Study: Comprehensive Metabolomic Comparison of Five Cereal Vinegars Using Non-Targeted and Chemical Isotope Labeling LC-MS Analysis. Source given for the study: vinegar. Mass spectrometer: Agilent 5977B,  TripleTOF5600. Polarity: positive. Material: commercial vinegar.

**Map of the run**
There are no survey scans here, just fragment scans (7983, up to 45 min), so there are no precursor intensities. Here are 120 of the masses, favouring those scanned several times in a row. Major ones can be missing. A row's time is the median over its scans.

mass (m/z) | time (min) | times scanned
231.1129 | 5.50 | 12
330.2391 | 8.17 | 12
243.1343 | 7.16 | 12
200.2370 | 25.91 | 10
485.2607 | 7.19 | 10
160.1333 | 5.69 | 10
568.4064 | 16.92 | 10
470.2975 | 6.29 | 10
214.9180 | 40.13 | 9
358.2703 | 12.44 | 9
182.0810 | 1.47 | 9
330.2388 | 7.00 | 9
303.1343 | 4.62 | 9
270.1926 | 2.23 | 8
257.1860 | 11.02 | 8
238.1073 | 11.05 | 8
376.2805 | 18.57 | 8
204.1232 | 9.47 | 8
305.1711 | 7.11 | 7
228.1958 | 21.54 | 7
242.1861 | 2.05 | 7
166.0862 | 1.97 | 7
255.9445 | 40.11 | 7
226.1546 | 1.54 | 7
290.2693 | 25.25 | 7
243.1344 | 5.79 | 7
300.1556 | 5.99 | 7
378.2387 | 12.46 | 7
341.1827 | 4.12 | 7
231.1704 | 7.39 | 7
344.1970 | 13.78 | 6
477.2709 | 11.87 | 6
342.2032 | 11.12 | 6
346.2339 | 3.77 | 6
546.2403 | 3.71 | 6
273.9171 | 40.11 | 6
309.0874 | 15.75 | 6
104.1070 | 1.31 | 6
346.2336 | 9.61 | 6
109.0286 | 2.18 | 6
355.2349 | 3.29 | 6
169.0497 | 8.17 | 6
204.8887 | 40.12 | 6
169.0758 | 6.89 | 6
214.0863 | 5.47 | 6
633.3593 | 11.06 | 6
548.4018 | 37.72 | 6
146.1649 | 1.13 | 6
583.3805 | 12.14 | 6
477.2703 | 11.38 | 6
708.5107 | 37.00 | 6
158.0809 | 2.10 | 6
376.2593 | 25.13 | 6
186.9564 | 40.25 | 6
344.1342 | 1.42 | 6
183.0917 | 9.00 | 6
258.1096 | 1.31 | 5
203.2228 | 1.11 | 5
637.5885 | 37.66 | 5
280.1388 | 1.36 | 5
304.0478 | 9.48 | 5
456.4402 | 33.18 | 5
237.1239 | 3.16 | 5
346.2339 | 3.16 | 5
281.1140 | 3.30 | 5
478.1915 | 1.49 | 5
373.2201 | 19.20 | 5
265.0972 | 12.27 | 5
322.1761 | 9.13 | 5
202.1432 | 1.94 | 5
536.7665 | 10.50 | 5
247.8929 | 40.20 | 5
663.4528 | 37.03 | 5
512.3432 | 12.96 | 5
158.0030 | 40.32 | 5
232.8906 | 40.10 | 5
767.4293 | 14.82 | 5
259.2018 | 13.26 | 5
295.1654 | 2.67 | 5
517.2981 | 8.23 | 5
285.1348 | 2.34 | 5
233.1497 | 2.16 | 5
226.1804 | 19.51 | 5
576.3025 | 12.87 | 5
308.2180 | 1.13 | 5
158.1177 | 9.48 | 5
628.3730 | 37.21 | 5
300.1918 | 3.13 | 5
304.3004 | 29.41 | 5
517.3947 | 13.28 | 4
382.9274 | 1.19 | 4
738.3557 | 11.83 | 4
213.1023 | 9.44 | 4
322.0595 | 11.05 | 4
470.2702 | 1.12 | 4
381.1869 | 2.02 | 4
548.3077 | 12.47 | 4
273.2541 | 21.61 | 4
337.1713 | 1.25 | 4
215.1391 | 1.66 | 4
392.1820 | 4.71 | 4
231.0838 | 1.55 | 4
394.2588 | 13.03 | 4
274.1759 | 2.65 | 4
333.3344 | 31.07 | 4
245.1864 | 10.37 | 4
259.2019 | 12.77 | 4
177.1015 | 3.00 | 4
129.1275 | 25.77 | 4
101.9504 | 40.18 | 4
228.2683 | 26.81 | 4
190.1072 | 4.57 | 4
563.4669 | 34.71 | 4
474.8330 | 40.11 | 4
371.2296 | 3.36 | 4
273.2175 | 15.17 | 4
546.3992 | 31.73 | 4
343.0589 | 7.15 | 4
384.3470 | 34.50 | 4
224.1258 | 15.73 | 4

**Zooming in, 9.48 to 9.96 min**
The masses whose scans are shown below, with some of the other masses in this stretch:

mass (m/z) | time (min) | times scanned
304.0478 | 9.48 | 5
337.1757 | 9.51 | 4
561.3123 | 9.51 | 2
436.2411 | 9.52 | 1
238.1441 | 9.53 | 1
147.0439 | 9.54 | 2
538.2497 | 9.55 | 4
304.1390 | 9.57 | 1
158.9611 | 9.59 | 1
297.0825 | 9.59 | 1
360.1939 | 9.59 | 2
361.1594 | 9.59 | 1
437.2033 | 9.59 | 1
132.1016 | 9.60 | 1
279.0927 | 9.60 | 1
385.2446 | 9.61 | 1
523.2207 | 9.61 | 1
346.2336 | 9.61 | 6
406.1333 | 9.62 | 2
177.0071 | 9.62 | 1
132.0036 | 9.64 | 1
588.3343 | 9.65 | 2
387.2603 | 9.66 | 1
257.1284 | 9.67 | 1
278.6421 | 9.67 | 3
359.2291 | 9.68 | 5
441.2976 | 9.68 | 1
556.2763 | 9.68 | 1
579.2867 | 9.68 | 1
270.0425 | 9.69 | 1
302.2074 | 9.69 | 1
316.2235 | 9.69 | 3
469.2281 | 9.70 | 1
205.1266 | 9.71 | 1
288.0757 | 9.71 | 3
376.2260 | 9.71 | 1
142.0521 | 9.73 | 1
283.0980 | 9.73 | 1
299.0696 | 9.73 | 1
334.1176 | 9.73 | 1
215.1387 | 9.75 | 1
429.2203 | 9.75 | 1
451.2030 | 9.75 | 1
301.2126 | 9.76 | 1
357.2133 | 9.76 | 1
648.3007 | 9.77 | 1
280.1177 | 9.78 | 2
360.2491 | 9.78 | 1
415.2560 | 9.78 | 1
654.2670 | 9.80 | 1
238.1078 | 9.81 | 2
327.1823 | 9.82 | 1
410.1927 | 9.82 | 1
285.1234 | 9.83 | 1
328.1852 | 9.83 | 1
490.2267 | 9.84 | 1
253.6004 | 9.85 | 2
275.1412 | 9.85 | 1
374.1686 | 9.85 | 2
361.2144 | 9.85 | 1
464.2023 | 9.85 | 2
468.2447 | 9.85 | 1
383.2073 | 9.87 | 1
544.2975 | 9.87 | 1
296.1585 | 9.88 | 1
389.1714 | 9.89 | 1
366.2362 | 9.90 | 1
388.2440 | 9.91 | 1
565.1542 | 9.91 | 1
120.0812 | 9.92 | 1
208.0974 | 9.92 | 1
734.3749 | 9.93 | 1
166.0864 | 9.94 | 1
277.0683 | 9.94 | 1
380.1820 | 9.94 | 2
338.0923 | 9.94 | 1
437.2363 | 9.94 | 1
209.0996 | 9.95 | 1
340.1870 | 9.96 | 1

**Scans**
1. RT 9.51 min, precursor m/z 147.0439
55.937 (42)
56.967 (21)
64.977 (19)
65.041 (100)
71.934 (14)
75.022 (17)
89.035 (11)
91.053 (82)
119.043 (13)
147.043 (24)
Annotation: Composition C9H7O2+; not identified further. A better scan would help confirm this. Much of the strong signal is not assigned to this ion.

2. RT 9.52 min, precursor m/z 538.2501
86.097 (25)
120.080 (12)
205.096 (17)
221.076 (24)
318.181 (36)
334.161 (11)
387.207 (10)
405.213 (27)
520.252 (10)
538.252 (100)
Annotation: C24H36N5O9+; most likely C24H35N5O9 as [M+H]+. No structure assigned. Confidence 0.96. Class: Polypeptides.
Fragment ions:
538.252 = precursor
334.161 = C13H24N3O7+
318.181 = C17H24N3O3+
120.080 = C8H10N+
86.097 = C5H12N+

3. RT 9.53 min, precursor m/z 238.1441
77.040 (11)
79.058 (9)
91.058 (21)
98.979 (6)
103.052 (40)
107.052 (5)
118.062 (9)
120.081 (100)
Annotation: Ion formula probably C13H20NO3+. This spectrum alone may not be enough to confirm it. Confidence 0.63.
Fragment ions:
120.081 = C8H10N+ loss of C5H10O3

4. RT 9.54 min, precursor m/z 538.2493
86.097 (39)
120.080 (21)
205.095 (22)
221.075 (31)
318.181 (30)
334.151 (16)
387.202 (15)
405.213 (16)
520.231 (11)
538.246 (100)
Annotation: Small ions: 86.097 C5H12N+. Commonly read as 86.097 (leucine or isoleucine immonium), though other structures fit.

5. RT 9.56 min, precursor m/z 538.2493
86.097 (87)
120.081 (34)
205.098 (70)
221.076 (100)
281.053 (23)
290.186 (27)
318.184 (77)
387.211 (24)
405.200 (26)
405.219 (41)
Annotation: C24H36N5O9+; most likely C24H35N5O9 as [M+H]+. No structure assigned. A better scan would help confirm this. Confidence 0.93.
Fragment ions:
405.219 = C23H27N5O2+•
290.186 = C16H24N3O2+
281.053 = C10H9N4O6+
221.076 = C7H13N2O6+
205.098 = C11H13N2O2+
120.081 = C8H10N+
86.097 = C5H12N+

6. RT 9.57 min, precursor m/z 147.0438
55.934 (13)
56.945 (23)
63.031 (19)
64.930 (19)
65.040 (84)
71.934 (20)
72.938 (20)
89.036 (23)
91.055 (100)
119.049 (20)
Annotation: Composition C9H7O2+; not identified further. Confidence 1.00.
Fragment ions:
119.049 = C8H7O+ loss of CO
91.055 = C7H7+ loss of C2O2
65.040 = C5H5+ loss of C4H2O2

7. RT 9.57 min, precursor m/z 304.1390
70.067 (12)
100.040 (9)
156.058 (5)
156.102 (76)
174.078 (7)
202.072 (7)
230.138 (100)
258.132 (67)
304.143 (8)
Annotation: C13H22NO7+; most likely C13H21NO7 as [M+H]+. No structure assigned. Confidence 0.74.
Fragment ions:
304.143 = precursor
230.138 = C11H20NO4+ loss of C2H2O3
202.072 = C8H12NO5+ loss of C5H10O2
156.102 = C8H14NO2+ loss of C5H8O5
100.040 = C4H6NO2+

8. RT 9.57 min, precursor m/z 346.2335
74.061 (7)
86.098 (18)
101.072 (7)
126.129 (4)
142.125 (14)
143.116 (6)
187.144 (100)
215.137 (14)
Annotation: C16H32N3O5+; most likely C16H31N3O5 as [M+H]+. No structure assigned. Confidence 0.93. Class: Polypeptides. A better scan would help confirm this.
Ranked candidates for C16H31N3O5 [M+H]+:
Thr-Ile-Ile, CCC(C)C(NC(=O)C(NC(=O)C(N)C(C)O)C(C)CC)C(=O)O 0.12
Thr-Ile-Leu, CCC(C)C(NC(=O)C(N)C(C)O)C(=O)NC(CC(C)C)C(=O)O 0.07
Thr-Leu-Ile, CCC(C)C(NC(=O)C(CC(C)C)NC(=O)C(N)C(C)O)C(=O)O 0.05
other 0.76
Fragment ions:
187.144 = C9H19N2O2+ loss of C7H13NO3
126.129 = C8H16N+
101.072 = C4H9N2O+
74.061 = C3H8NO+

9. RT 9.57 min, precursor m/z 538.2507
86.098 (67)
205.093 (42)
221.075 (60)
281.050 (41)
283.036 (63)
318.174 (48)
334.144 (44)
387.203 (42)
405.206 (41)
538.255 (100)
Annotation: Ion formula probably C24H36N5O9+. Confidence 0.60.
Ranked candidates for C24H35N5O9 [M+H]+:
CCC(C)C(NC(=O)C(Cc1ccccc1)NC(=O)CN)C(=O)NC(CO)C(=O)NC(CC(=O)O)C(=O)O (in silico) 0.10
other 0.90
Fragment ions:
538.255 = precursor
405.206 = C21H29N2O6+ loss of C3H7N3O3
334.144 = C21H20NO3+
318.174 = C21H22N2O+•
281.050 = C10H9N4O6+
205.093 = C6H13N4O4+
86.098 = C5H12N+

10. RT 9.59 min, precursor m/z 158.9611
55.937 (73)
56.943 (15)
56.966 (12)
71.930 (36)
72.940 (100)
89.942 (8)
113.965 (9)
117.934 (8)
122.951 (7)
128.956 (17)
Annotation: Reads as inorganic or metal-containing ion. Confidence 0.80.

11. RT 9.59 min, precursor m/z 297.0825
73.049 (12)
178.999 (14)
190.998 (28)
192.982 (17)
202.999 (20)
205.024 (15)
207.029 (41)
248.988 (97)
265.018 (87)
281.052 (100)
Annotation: Reads as siloxane background ion. Confidence 0.95.

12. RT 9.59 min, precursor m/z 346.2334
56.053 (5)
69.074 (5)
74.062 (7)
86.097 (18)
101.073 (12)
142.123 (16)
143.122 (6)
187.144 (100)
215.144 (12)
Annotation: [M+H]+ of C16H31N3O5; a weak lead is Thr-Ile-Leu, CCC(C)C(NC(=O)C(N)C(C)O)C(=O)NC(CC(C)C)C(=O)O or something close to it. Confidence 0.51.
Ranked candidates for C16H31N3O5 [M+H]+:
Thr-Ile-Leu, CCC(C)C(NC(=O)C(N)C(C)O)C(=O)NC(CC(C)C)C(=O)O 0.07
Thr-Ile-Ile, CCC(C)C(NC(=O)C(NC(=O)C(N)C(C)O)C(C)CC)C(=O)O 0.05
Thr-Leu-Leu, CC(C)CC(NC(=O)C(CC(C)C)NC(=O)C(N)C(C)O)C(=O)O 0.05
Thr-Leu-Ile, CCC(C)C(NC(=O)C(CC(C)C)NC(=O)C(N)C(C)O)C(=O)O 0.04
other 0.79
Fragment ions:
215.144 = C15H19O+
187.144 = C9H19N2O2+ loss of C7H13NO3
142.123 = C8H16NO+
86.097 = C5H12N+

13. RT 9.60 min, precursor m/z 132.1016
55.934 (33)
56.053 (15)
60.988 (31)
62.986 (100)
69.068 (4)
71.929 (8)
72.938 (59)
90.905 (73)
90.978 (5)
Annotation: Composition C6H14NO2+; not identified further. A better scan would help confirm this. Much of the strong signal is not assigned to this ion.

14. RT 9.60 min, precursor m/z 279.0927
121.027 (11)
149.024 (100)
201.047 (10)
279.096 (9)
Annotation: Composition C18H16OP+; not identified further. Much of the strong signal is not assigned to this ion.

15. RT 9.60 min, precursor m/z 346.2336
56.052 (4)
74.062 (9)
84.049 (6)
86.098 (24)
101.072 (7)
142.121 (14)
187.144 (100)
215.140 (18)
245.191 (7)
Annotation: C16H32N3O5+; most likely C16H31N3O5 as [M+H]+. No structure assigned. Confidence 0.93. Class: Polypeptides. A better scan would help confirm this.
Ranked candidates for C16H31N3O5 [M+H]+:
Thr-Ile-Ile, CCC(C)C(NC(=O)C(NC(=O)C(N)C(C)O)C(C)CC)C(=O)O 0.12
Thr-Ile-Leu, CCC(C)C(NC(=O)C(N)C(C)O)C(=O)NC(CC(C)C)C(=O)O 0.07
Thr-Leu-Ile, CCC(C)C(NC(=O)C(CC(C)C)NC(=O)C(N)C(C)O)C(=O)O 0.05
other 0.76
Fragment ions:
215.140 = C10H19N2O3+ loss of C6H13NO2
187.144 = C9H19N2O2+ loss of C7H13NO3
101.072 = C4H9N2O+

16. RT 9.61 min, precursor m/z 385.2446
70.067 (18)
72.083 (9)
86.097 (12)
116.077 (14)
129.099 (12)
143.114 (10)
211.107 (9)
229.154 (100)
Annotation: C18H33N4O5+; most likely C18H32N4O5 as [M+H]+. No structure assigned. A better scan would help confirm this. Confidence 0.93.
Fragment ions:
229.154 = C11H21N2O3+ loss of C7H12N2O2
211.107 = C10H15N2O3+ loss of C8H18N2O2
86.097 = C5H12N+

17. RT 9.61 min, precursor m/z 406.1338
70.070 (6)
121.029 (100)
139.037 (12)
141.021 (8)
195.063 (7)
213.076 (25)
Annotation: C16H24NO11+; most likely C16H20O11 as [M+NH4]+. No structure assigned. Confidence 0.99.
Fragment ions:
213.076 = C10H13O5+ loss of C6H11NO6
121.029 = C7H5O2+

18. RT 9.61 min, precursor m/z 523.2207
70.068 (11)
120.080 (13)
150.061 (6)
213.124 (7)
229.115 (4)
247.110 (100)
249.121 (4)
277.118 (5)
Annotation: Ion formula probably C24H35N4O7S+. Confidence 0.53.
Fragment ions:
277.118 = C14H17N2O4+
247.110 = C10H19N2O3S+
229.115 = C5H17N4O6+
213.124 = C10H17N2O3+
120.080 = C8H10N+

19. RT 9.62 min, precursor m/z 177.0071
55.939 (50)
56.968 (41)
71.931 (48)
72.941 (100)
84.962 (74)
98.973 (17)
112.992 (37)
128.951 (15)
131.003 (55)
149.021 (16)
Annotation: Reads as inorganic or metal-containing ion. Confidence 0.80.

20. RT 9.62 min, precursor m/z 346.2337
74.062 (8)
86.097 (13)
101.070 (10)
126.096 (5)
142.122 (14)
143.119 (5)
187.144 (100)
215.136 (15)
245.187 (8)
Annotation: [M+H]+ of C16H31N3O5; a weak lead is Thr-Ile-Leu, CCC(C)C(NC(=O)C(N)C(C)O)C(=O)NC(CC(C)C)C(=O)O or something close to it. Confidence 0.51. Class: Polypeptides.
Ranked candidates for C16H31N3O5 [M+H]+:
Thr-Ile-Leu, CCC(C)C(NC(=O)C(N)C(C)O)C(=O)NC(CC(C)C)C(=O)O 0.07
Thr-Ile-Ile, CCC(C)C(NC(=O)C(NC(=O)C(N)C(C)O)C(C)CC)C(=O)O 0.05
Thr-Leu-Leu, CC(C)CC(NC(=O)C(CC(C)C)NC(=O)C(N)C(C)O)C(=O)O 0.05
Thr-Leu-Ile, CCC(C)C(NC(=O)C(CC(C)C)NC(=O)C(N)C(C)O)C(=O)O 0.04
other 0.79
Fragment ions:
245.187 = C12H25N2O3+ loss of C4H7NO2
187.144 = C9H19N2O2+ loss of C7H13NO3
143.119 = C7H15N2O+
142.122 = C8H16NO+
101.070 = C4H9N2O+
86.097 = C5H12N+

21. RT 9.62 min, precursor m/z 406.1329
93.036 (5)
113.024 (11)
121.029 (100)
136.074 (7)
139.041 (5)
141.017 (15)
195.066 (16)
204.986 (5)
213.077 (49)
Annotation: C16H24NO11+; most likely C16H20O11 as [M+NH4]+. No structure assigned. Confidence 0.98.
Fragment ions:
213.077 = C10H13O5+ loss of C6H11NO6
195.066 = C10H11O4+
121.029 = C7H5O2+
113.024 = C5H5O3+

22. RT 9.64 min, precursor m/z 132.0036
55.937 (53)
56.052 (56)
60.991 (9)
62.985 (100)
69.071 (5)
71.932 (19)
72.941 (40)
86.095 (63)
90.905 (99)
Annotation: Reads as inorganic or metal-containing ion. Confidence 0.80.

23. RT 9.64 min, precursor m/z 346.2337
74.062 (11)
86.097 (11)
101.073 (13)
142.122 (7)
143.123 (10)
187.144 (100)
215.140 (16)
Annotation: C16H32N3O5+; most likely C16H31N3O5 as [M+H]+. No structure assigned. Confidence 0.96.
Ranked candidates for C16H31N3O5 [M+H]+:
Thr-Ile-Ile, CCC(C)C(NC(=O)C(NC(=O)C(N)C(C)O)C(C)CC)C(=O)O 0.13
Thr-Ile-Leu, CCC(C)C(NC(=O)C(N)C(C)O)C(=O)NC(CC(C)C)C(=O)O 0.07
Thr-Leu-Ile, CCC(C)C(NC(=O)C(CC(C)C)NC(=O)C(N)C(C)O)C(=O)O 0.05
other 0.75
Fragment ions:
215.140 = C10H19N2O3+ loss of C6H13NO2
187.144 = C9H19N2O2+ loss of C7H13NO3
142.122 = C8H16NO+
86.097 = C5H12N+

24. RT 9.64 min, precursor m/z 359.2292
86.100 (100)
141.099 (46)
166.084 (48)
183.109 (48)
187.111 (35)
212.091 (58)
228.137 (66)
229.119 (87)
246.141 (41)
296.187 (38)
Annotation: Composition C16H31N4O5+; not identified further. Confidence 1.00.
Fragment ions:
229.119 = C10H17N2O4+ loss of C6H14N2O
212.091 = C8H12N4O3+•
187.111 = C13H15O+
183.109 = C4H15N4O4+ loss of C12H16O

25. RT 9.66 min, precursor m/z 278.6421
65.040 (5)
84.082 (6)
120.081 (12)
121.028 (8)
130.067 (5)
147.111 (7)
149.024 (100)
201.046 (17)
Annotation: Not annotated.

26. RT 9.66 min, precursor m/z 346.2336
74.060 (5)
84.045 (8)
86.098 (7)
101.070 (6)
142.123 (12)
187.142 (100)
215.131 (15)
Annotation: Composition C16H32N3O5+; not identified further. A better scan would help confirm this. Much of the strong signal is not assigned to this ion.

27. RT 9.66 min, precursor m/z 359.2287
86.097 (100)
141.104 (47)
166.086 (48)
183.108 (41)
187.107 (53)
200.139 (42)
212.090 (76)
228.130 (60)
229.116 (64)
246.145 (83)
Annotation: C16H31N4O5+; most likely C16H30N4O5 as [M+H]+. No structure assigned. Confidence 0.95.
Fragment ions:
246.145 = C10H20N3O4+ loss of C6H11NO
212.090 = C8H12N4O3+•
200.139 = C9H18N3O2+ loss of C7H13NO3
187.107 = C8H15N2O3+ loss of C8H16N2O2
183.108 = C4H15N4O4+ loss of C12H16O
166.086 = C9H12NO2+ loss of C7H19N3O3
141.104 = C7H13N2O+
86.097 = C5H12N+

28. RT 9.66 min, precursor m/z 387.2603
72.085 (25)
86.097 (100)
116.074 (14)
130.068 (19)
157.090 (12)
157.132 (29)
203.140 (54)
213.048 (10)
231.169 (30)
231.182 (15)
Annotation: Ion formula probably C18H35N4O5+. Confidence 0.70.
Fragment ions:
231.182 = C10H23N4O2+ loss of C8H12O3
231.169 = C11H23N2O3+ loss of C7H12N2O2
203.140 = C9H19N2O3+ loss of C9H16N2O2
157.090 = C11H11N+•
86.097 = C5H12N+

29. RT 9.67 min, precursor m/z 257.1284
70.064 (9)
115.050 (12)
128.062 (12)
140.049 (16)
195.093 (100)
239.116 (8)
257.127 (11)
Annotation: Composition C15H17N2O2+; not identified further. Confidence 0.97.
Fragment ions:
257.127 = precursor
195.093 = C13H11N2+ loss of C2H6O2
140.049 = C10H6N+ loss of C5H11NO2
128.062 = C10H8+•
115.050 = C4H7N2O2+ loss of C11H10
70.064 = C4H8N+ loss of C11H9NO2

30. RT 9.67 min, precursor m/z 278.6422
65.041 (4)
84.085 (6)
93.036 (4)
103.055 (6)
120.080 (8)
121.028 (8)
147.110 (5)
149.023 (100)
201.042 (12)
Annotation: Not annotated.

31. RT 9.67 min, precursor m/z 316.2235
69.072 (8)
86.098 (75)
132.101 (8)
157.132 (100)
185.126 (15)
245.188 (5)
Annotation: Composition C15H30N3O4+; not identified further. A better scan would help confirm this.

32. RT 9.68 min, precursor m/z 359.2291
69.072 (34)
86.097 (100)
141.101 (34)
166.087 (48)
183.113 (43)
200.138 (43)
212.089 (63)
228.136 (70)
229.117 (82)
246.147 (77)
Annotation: C16H31N4O5+; most likely C16H30N4O5 as [M+H]+. No structure assigned. Confidence 0.95.
Fragment ions:
228.136 = C10H18N3O3+ loss of C6H13NO2
212.089 = C8H12N4O3+•
183.113 = C9H15N2O2+ loss of C7H16N2O3
166.087 = C9H12NO2+ loss of C7H19N3O3
141.101 = C7H13N2O+
86.097 = C5H12N+

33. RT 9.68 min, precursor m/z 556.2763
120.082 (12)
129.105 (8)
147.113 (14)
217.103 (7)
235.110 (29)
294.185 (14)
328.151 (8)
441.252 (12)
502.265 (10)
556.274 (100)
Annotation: Ion formula probably C28H38N5O7+. Confidence 0.64.
Ranked candidates for C28H37N5O7 [M+H]+:
NCCCCC(NC(=O)C(Cc1ccccc1)NC(=O)C(Cc1ccccc1)NC(=O)C(N)CC(=O)O)C(=O)O (in silico) 0.10
other 0.90
Fragment ions:
556.274 = precursor
502.265 = C25H36N5O6+ loss of C3H2O
441.252 = C24H33N4O4+ loss of C4H5NO3
328.151 = C14H22N3O6+
294.185 = C20H24NO+
235.110 = C12H15N2O3+
217.103 = C17H13+
147.113 = C6H15N2O2+
120.082 = C8H10N+

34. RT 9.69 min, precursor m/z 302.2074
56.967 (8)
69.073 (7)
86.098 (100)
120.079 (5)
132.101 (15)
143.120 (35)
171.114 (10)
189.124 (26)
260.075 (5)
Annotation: Ion formula probably C14H28N3O4+. This spectrum alone may not be enough to confirm it. Much of the strong signal is not assigned to this ion.

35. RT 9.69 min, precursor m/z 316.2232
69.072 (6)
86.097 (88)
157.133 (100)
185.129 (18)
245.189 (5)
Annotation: C15H30N3O4+; most likely C15H29N3O4 as [M+H]+. No structure assigned. Confidence 0.99.
Ranked candidates for C15H29N3O4 [M+H]+:
Ala-Ile-Ile, CCC(C)C(NC(=O)C(NC(=O)C(C)N)C(C)CC)C(=O)O 0.08
Ala-Ile-Leu, CCC(C)C(NC(=O)C(C)N)C(=O)NC(CC(C)C)C(=O)O 0.06
Ala-Leu-Ile, CCC(C)C(NC(=O)C(CC(C)C)NC(=O)C(C)N)C(=O)O 0.05
Ala-Leu-Leu, CC(C)CC(NC(=O)C(CC(C)C)NC(=O)C(C)N)C(=O)O 0.03
other 0.78
Fragment ions:
185.129 = C9H17N2O2+ loss of C6H13NO2
157.133 = C8H17N2O+ loss of C7H13NO3
86.097 = C5H12N+

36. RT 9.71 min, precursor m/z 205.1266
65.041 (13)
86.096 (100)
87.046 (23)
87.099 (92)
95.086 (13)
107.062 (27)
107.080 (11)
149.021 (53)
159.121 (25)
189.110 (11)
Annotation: Precursor loses CH2O2 to 159.121.

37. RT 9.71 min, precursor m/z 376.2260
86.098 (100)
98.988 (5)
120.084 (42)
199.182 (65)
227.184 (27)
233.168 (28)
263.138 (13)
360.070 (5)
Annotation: [M+H]+ of C17H33N3O4S; a weak lead is Leu-Ile-Met, CCC(C)C(NC(=O)C(N)CC(C)C)C(=O)NC(CCSC)C(=O)O or something close to it. Confidence 0.51.
Fragment ions:
233.168 = C11H25N2OS+ loss of C6H9NO3
227.184 = C14H27S+ loss of C3H7N3O4
199.182 = C11H23N2O+ loss of C6H11NO3S
120.084 = C5H14NS+
86.098 = C5H12N+

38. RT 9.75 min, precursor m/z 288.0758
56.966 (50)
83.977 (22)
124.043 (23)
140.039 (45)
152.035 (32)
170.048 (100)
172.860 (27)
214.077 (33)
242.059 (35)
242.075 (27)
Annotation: Precursor loses C2H2O3 to 214.077.

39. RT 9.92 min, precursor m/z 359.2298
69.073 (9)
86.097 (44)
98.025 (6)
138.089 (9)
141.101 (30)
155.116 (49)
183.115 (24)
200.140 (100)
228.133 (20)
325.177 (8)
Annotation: C16H31N4O5+; most likely C16H30N4O5 as [M+H]+. No structure assigned. A better scan would help confirm this. Confidence 0.86.
Ranked candidates for C16H30N4O5 [M+H]+:
Leu-Asn-Ile, CCC(C)C(NC(=O)C(CC(N)=O)NC(=O)C(N)CC(C)C)C(=O)O 0.14
Ile-Asn-Ile, CCC(C)C(N)C(=O)NC(CC(N)=O)C(=O)NC(C(=O)O)C(C)CC 0.09
Ile-Asn-Leu, CCC(C)C(N)C(=O)NC(CC(N)=O)C(=O)NC(CC(C)C)C(=O)O 0.05
Leu-Asn-Leu, CC(C)CC(N)C(=O)NC(CC(N)=O)C(=O)NC(CC(C)C)C(=O)O 0.05
other 0.67
Fragment ions:
228.133 = C10H18N3O3+ loss of C6H13NO2
200.140 = C9H18N3O2+ loss of C7H13NO3
98.025 = C4H4NO2+
86.097 = C5H12N+

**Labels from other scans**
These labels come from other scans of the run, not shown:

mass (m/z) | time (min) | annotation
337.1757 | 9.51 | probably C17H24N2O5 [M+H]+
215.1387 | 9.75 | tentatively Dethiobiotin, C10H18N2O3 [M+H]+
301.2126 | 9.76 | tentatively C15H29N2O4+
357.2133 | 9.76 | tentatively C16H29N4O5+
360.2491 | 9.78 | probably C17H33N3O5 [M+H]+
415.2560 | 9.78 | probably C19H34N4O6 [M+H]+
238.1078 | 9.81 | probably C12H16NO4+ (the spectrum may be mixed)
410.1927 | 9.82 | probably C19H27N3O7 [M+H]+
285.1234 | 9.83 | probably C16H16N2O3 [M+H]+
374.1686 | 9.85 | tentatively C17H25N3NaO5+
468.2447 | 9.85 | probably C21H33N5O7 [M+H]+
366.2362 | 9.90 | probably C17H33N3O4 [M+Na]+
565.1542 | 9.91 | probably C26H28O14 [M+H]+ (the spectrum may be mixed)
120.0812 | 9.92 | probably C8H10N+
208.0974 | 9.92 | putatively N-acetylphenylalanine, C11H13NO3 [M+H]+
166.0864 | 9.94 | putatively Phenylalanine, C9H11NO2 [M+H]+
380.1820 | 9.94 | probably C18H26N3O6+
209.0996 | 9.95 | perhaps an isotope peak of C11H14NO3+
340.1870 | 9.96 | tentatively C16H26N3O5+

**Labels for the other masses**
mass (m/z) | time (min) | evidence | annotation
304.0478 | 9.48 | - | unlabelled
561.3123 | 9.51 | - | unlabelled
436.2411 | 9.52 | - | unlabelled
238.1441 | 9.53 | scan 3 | tentatively C13H20NO3+
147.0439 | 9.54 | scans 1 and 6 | probably C9H7O2+ (the spectrum may be mixed)
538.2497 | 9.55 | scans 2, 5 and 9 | probably C24H35N5O9 [M+H]+
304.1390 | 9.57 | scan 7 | probably C13H21NO7 [M+H]+
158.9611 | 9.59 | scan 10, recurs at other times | probably an inorganic or metal-containing ion (perhaps background, or a peak's tail)
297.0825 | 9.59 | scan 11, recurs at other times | probably a siloxane background ion (perhaps background, or a peak's tail)
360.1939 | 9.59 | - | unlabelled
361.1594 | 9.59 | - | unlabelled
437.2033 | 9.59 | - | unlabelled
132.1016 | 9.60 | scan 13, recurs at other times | probably C6H14NO2+ (the spectrum may be mixed) (perhaps background, or a peak's tail)
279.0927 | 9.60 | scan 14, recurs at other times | probably C18H16OP+ (the spectrum may be mixed) (perhaps background, or a peak's tail)
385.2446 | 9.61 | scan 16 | probably C18H32N4O5 [M+H]+
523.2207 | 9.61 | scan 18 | tentatively C24H35N4O7S+
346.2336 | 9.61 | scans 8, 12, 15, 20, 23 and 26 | tentatively Thr-Ile-Leu or an isomer, C16H31N3O5 [M+H]+
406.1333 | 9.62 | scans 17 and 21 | probably C16H20O11 [M+NH4]+
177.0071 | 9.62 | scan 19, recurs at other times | probably an inorganic or metal-containing ion (perhaps background, or a peak's tail)
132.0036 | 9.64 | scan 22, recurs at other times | probably an inorganic or metal-containing ion (perhaps background, or a peak's tail)
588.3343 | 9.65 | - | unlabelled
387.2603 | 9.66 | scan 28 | tentatively C18H35N4O5+
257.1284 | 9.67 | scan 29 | C15H17N2O2+
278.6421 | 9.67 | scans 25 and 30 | unlabelled
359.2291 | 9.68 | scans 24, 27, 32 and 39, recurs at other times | probably C16H30N4O5 [M+H]+ (perhaps background, or a peak's tail)
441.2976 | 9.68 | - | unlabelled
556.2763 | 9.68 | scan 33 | tentatively C28H38N5O7+
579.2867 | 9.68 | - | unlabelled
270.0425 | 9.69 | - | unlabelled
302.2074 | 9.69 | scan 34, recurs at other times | tentatively C14H28N3O4+ (the spectrum may be mixed) (perhaps background, or a peak's tail)
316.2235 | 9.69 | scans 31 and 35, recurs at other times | probably C15H29N3O4 [M+H]+ (perhaps background, or a peak's tail)
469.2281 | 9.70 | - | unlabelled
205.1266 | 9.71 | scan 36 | unlabelled
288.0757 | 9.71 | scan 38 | unlabelled
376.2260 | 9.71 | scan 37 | tentatively Leu-Ile-Met or an isomer, C17H33N3O4S [M+H]+
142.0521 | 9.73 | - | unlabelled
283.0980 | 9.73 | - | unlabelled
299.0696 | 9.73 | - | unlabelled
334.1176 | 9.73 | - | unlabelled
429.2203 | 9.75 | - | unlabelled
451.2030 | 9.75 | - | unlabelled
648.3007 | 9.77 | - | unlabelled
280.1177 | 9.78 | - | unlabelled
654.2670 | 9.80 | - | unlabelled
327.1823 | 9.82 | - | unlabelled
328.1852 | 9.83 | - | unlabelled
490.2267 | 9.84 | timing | probably [M+Na]+ of the molecule that gives 468.2447 (C21H33N5O7)
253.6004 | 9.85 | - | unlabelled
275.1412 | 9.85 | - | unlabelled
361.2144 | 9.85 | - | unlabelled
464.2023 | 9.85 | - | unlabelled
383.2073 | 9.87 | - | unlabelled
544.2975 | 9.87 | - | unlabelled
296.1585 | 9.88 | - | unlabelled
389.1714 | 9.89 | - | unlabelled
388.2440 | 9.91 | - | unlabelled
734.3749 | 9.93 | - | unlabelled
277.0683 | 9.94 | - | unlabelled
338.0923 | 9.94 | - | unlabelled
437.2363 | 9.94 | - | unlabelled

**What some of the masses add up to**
- At 9.85 min, 2 masses probably come from one molecule, C21H33N5O7: 468.2447 [M+H]+ and 490.2267 [M+Na]+.